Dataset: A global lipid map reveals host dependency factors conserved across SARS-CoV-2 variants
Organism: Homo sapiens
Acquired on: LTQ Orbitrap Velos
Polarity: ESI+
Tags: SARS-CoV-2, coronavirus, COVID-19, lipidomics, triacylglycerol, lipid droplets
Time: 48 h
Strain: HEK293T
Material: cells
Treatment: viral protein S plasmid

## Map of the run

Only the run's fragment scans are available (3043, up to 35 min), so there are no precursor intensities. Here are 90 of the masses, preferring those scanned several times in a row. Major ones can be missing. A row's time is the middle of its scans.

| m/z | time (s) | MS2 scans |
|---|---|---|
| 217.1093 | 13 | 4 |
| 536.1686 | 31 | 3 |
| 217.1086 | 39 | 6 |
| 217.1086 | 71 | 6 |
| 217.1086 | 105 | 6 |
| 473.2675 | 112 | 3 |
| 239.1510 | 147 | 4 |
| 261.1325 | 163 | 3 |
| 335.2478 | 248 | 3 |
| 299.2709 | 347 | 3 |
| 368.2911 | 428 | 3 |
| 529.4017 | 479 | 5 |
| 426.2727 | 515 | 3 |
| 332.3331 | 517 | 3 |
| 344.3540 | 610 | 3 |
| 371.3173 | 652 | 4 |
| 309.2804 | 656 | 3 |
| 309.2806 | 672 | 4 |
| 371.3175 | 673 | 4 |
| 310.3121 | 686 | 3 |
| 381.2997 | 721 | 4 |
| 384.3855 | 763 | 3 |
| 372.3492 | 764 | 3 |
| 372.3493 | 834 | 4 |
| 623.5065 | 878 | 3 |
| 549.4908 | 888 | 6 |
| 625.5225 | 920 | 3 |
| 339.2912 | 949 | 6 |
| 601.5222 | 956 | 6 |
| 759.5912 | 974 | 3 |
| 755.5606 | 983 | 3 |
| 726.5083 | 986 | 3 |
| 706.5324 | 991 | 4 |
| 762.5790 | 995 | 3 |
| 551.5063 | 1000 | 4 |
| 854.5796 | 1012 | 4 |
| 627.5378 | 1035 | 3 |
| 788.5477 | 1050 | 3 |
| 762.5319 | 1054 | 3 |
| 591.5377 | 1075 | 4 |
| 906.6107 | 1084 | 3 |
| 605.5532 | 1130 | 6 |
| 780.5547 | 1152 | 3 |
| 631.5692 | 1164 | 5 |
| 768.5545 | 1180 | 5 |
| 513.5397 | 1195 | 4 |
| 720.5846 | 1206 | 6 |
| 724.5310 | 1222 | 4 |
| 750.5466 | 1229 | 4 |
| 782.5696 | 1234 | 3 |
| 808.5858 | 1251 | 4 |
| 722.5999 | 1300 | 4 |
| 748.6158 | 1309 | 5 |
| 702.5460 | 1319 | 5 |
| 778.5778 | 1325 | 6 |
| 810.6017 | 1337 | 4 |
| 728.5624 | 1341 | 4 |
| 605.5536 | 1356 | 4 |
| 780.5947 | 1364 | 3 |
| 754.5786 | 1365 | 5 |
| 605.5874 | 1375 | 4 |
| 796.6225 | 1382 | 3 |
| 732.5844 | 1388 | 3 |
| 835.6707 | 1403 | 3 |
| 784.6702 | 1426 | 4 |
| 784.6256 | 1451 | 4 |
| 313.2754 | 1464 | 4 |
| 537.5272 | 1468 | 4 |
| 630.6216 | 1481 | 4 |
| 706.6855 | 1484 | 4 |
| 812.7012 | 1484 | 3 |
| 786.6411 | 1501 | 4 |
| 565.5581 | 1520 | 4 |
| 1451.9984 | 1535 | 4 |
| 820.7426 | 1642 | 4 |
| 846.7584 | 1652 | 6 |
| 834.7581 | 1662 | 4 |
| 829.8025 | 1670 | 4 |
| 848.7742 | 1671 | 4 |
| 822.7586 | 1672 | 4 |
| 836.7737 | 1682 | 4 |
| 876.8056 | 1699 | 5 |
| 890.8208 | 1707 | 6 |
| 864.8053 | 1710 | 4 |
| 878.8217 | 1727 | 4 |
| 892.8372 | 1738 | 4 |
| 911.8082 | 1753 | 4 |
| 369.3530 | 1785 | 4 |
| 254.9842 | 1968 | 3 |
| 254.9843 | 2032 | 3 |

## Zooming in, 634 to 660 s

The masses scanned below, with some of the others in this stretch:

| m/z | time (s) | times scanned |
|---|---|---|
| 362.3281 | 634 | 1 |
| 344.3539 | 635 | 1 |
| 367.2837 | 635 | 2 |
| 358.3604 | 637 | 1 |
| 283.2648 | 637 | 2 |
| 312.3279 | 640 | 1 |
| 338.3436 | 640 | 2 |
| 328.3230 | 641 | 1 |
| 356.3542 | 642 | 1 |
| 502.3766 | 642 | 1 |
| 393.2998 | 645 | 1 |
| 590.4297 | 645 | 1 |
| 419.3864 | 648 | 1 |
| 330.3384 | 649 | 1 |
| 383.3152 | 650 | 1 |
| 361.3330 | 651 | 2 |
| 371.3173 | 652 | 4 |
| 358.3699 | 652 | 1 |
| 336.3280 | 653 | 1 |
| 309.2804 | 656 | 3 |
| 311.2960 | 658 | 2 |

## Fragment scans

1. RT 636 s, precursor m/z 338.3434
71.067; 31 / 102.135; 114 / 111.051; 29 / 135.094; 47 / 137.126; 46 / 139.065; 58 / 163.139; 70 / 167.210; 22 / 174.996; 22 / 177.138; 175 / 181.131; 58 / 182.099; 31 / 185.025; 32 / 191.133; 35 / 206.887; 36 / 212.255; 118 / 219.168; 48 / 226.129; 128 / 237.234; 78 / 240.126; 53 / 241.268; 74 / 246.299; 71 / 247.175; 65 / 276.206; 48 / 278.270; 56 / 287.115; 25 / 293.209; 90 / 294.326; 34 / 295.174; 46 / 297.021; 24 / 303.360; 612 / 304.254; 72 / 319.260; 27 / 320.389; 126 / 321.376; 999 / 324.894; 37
The ion is C22H44NO+. This scan alone may not settle the call. Some main peaks are unassigned, so the spectrum may be mixed.

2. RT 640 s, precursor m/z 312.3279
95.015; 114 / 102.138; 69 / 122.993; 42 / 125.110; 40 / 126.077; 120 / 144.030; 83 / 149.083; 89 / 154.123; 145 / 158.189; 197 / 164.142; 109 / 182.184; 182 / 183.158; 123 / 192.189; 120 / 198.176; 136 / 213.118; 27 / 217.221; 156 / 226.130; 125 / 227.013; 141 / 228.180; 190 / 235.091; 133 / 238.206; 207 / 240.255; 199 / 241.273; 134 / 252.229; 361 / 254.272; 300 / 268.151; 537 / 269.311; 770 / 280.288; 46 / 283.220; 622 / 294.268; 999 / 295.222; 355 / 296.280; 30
Tentative composition C20H42NO+. This scan alone may not settle the call. Some main peaks are unassigned, so the spectrum may be mixed.

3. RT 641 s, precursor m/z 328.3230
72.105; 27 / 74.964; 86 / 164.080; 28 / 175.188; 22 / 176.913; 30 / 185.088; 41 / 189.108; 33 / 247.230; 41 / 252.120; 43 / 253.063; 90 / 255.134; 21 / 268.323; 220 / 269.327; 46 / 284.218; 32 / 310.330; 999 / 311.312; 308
Tentative composition C20H42NO2+. Some main peaks are unassigned, so the spectrum may be mixed.

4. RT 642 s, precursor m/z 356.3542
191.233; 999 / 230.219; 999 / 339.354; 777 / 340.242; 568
The ion is C22H46NO2+. Some main peaks are unassigned, so the spectrum may be mixed.

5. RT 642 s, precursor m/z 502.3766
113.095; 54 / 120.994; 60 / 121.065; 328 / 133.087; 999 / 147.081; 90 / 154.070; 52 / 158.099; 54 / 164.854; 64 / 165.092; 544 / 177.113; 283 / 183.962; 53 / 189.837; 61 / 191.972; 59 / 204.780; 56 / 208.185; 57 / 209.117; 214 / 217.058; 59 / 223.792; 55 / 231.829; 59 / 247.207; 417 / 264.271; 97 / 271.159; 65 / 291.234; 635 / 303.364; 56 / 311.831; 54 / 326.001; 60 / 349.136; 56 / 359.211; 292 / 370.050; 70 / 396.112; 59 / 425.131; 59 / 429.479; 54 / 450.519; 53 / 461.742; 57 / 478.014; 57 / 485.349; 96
Tentatively CCCCCCCCCc1ccc(OCCOCCOCCOCCOCCOCCO)cc1 or a related isomer (C27H48O7, [M+NH4]+). Class: Benzene and substituted derivatives.
Peak formulas, by exact mass: 121.065 C8H9O+; 147.081 C10H11O+; 165.092 C10H13O2+; 247.207 C17H27O+; 264.271 C18H34N+; 485.349 C27H49O7+ (NH3 lost)
Candidates for C27H48O7 [M+NH4]+, with the chance of each: CCCCCCCCCc1ccc(OCCOCCOCCOCCOCCOCCO)cc1, p=37%; CCCCCCC(C)(C)c1ccc(OCCOCCOCCOCCOCCOCCO)cc1, p=29%; CCC(C)CCC(CC)c1ccc(OCCOCCOCCOCCOCCOCCO)cc1, p=4%; not listed, p=30%

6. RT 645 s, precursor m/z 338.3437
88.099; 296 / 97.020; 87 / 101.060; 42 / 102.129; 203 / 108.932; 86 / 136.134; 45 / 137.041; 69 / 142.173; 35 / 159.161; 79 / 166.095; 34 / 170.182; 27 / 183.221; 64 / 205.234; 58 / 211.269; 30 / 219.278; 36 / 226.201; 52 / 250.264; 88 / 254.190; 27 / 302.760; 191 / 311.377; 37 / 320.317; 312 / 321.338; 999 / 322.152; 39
Tentative composition C22H44NO+. This scan alone may not settle the call.

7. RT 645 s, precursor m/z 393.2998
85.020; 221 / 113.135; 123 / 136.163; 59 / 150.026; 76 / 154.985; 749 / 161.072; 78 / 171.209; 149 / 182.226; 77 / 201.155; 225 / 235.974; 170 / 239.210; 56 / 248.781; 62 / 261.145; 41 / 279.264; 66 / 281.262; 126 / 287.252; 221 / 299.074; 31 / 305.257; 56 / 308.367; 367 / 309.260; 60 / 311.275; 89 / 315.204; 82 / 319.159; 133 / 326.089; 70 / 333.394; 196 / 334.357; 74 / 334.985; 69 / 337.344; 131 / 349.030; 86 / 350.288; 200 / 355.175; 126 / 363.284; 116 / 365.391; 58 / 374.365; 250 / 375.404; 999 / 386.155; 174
The ion is C22H42NaO4+. This ion alone may not settle the call. Some main peaks are unassigned, so the spectrum may be mixed.

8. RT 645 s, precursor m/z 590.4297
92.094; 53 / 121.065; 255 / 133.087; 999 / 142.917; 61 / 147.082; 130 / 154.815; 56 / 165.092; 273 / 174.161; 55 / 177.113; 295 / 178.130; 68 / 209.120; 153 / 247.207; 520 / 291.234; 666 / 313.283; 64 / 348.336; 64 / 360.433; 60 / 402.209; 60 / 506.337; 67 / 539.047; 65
Tentatively CCCCCCCCCc1ccc(OCCOCCOCCOCCOCCOCCOCCOCCO)cc1 or a related isomer (C31H56O9, [M+NH4]+).
Peak formulas, by exact mass: 121.065 C8H9O+; 147.082 C10H11O+; 165.092 C10H13O2+; 247.207 C17H27O+; 291.234 C19H31O2+
Candidates for C31H56O9 [M+NH4]+, with the chance of each: CCCCCCCCCc1ccc(OCCOCCOCCOCCOCCOCCOCCOCCO)cc1, p=34%; CCC(C)CCC(CC)c1ccc(OCCOCCOCCOCCOCCOCCOCCOCCO)cc1, p=4%; CCCCCCC(C)(C)c1ccc(OCCOCCOCCOCCOCCOCCOCCOCCO)cc1, p=4%; CCCCC(CCCC)c1ccc(OCCOCCOCCOCCOCCOCCOCCOCCO)cc1, p=3%; not listed, p=55%

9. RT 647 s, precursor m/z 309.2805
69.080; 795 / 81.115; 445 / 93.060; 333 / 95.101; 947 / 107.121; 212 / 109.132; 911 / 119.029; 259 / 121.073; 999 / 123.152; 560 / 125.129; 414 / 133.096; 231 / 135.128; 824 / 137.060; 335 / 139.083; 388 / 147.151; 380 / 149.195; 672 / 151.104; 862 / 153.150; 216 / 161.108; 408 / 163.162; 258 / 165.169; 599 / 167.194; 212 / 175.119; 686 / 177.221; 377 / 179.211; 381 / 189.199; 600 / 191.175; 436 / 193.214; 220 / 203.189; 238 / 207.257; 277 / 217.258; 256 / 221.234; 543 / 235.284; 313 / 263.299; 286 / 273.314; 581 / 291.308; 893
Tentative composition C20H37O2+. Some main peaks are unassigned, so the spectrum may be mixed.

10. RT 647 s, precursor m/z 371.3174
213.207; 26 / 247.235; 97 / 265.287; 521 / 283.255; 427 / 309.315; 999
Tentative composition C22H43O4+. This scan alone may not settle the call.

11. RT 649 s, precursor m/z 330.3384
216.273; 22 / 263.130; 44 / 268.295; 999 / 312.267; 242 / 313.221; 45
Tentative composition C20H44NO2+. Some main peaks are unassigned, so the spectrum may be mixed.

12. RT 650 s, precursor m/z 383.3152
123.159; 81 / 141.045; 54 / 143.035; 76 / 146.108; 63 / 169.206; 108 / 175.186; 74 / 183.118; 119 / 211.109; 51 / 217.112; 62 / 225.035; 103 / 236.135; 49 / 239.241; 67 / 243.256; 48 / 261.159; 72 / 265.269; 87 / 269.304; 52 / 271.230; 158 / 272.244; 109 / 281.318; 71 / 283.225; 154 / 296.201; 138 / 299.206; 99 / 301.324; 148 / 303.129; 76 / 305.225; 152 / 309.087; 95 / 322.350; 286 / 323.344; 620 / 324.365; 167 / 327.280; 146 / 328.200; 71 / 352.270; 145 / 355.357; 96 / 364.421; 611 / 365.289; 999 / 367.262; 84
The ion is C21H44NaO4+. This ion alone may not settle the call. Some main peaks are unassigned, so the spectrum may be mixed.

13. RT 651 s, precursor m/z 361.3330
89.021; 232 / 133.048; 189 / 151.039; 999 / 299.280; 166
The ion is C21H45O4+. This scan alone may not settle the call.

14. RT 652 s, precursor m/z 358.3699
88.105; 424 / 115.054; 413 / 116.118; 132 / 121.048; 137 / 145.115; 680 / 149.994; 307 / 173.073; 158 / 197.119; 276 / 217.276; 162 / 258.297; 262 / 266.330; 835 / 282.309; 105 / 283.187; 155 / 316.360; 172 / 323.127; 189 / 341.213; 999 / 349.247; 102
Tentative composition C22H48NO2+.

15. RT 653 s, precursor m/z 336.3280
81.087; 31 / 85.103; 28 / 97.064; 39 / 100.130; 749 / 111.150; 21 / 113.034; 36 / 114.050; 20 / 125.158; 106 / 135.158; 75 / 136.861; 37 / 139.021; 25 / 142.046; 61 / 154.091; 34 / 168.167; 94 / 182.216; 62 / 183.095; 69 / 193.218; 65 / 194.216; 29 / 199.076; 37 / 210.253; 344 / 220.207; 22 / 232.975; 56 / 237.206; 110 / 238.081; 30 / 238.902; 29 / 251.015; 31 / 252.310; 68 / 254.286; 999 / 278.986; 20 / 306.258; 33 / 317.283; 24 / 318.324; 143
Tentative composition C22H42NO+. This scan alone may not settle the call. Some main peaks are unassigned, so the spectrum may be mixed.

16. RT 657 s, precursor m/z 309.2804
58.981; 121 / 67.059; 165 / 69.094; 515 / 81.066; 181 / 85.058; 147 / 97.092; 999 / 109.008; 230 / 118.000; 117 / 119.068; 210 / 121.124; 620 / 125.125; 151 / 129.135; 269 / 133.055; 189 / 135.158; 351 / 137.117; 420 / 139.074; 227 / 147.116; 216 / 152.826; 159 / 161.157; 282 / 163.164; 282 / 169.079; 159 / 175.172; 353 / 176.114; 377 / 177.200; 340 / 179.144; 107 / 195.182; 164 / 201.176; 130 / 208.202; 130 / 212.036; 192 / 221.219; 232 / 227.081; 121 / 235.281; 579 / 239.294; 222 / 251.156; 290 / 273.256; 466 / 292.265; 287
Tentative composition C20H37O2+. Some main peaks are unassigned, so the spectrum may be mixed.

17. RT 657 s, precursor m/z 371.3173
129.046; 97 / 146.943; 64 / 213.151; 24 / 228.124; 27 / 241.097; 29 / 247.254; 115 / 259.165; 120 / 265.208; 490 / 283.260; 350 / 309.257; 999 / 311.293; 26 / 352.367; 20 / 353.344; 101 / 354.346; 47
The ion is C22H43O4+. This scan alone may not settle the call. Some main peaks are unassigned, so the spectrum may be mixed.

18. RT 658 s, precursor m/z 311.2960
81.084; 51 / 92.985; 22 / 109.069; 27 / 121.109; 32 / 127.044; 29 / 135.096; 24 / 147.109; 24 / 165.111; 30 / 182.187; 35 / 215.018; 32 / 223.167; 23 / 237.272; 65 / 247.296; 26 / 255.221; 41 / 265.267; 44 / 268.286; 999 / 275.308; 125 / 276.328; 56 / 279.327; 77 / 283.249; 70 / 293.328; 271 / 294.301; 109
Tentative composition C20H39O2+. Some main peaks are unassigned, so the spectrum may be mixed.

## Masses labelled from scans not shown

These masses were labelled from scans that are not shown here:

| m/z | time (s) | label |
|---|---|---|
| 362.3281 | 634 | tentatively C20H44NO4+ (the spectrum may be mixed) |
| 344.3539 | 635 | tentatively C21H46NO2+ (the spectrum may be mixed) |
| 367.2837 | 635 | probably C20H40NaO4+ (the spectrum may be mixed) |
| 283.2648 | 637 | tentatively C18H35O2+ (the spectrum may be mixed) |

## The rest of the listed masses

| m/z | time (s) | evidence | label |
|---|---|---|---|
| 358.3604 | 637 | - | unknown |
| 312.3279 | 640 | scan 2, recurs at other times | tentatively C20H42NO+ (the spectrum may be mixed) (perhaps background, or a peak's tail) |
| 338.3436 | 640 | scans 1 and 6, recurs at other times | probably C22H44NO+ (the spectrum may be mixed) (perhaps background, or a peak's tail) |
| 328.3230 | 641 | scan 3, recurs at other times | tentatively C20H42NO2+ (the spectrum may be mixed) (perhaps background, or a peak's tail) |
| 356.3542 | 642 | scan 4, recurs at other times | probably C22H46NO2+ (the spectrum may be mixed) (perhaps background, or a peak's tail) |
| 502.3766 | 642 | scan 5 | tentatively CCCCCCCCCc1ccc(OCCOCCOCCOCCOCCOCCO)cc1 or an isomer, C27H48O7 [M+NH4]+, usually a lab contaminant |
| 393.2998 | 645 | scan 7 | probably C22H42NaO4+ (the spectrum may be mixed) |
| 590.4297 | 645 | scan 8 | tentatively CCCCCCCCCc1ccc(OCCOCCOCCOCCOCCOCCOCCOCCO)cc1 or an isomer, C31H56O9 [M+NH4]+, usually a lab contaminant |
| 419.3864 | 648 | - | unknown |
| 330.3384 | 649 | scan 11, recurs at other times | tentatively C20H44NO2+ (the spectrum may be mixed) (perhaps background, or a peak's tail) |
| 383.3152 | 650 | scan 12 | probably C21H44NaO4+ (the spectrum may be mixed) |
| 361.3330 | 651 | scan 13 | probably C21H45O4+ |
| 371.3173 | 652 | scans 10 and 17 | tentatively C22H43O4+ |
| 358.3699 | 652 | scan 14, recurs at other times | tentatively C22H48NO2+ (perhaps background, or a peak's tail) |
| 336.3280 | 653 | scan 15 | tentatively C22H42NO+ (the spectrum may be mixed) |
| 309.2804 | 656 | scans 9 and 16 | tentatively C20H37O2+ (the spectrum may be mixed) |
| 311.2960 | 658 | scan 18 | tentatively C20H39O2+ (the spectrum may be mixed) |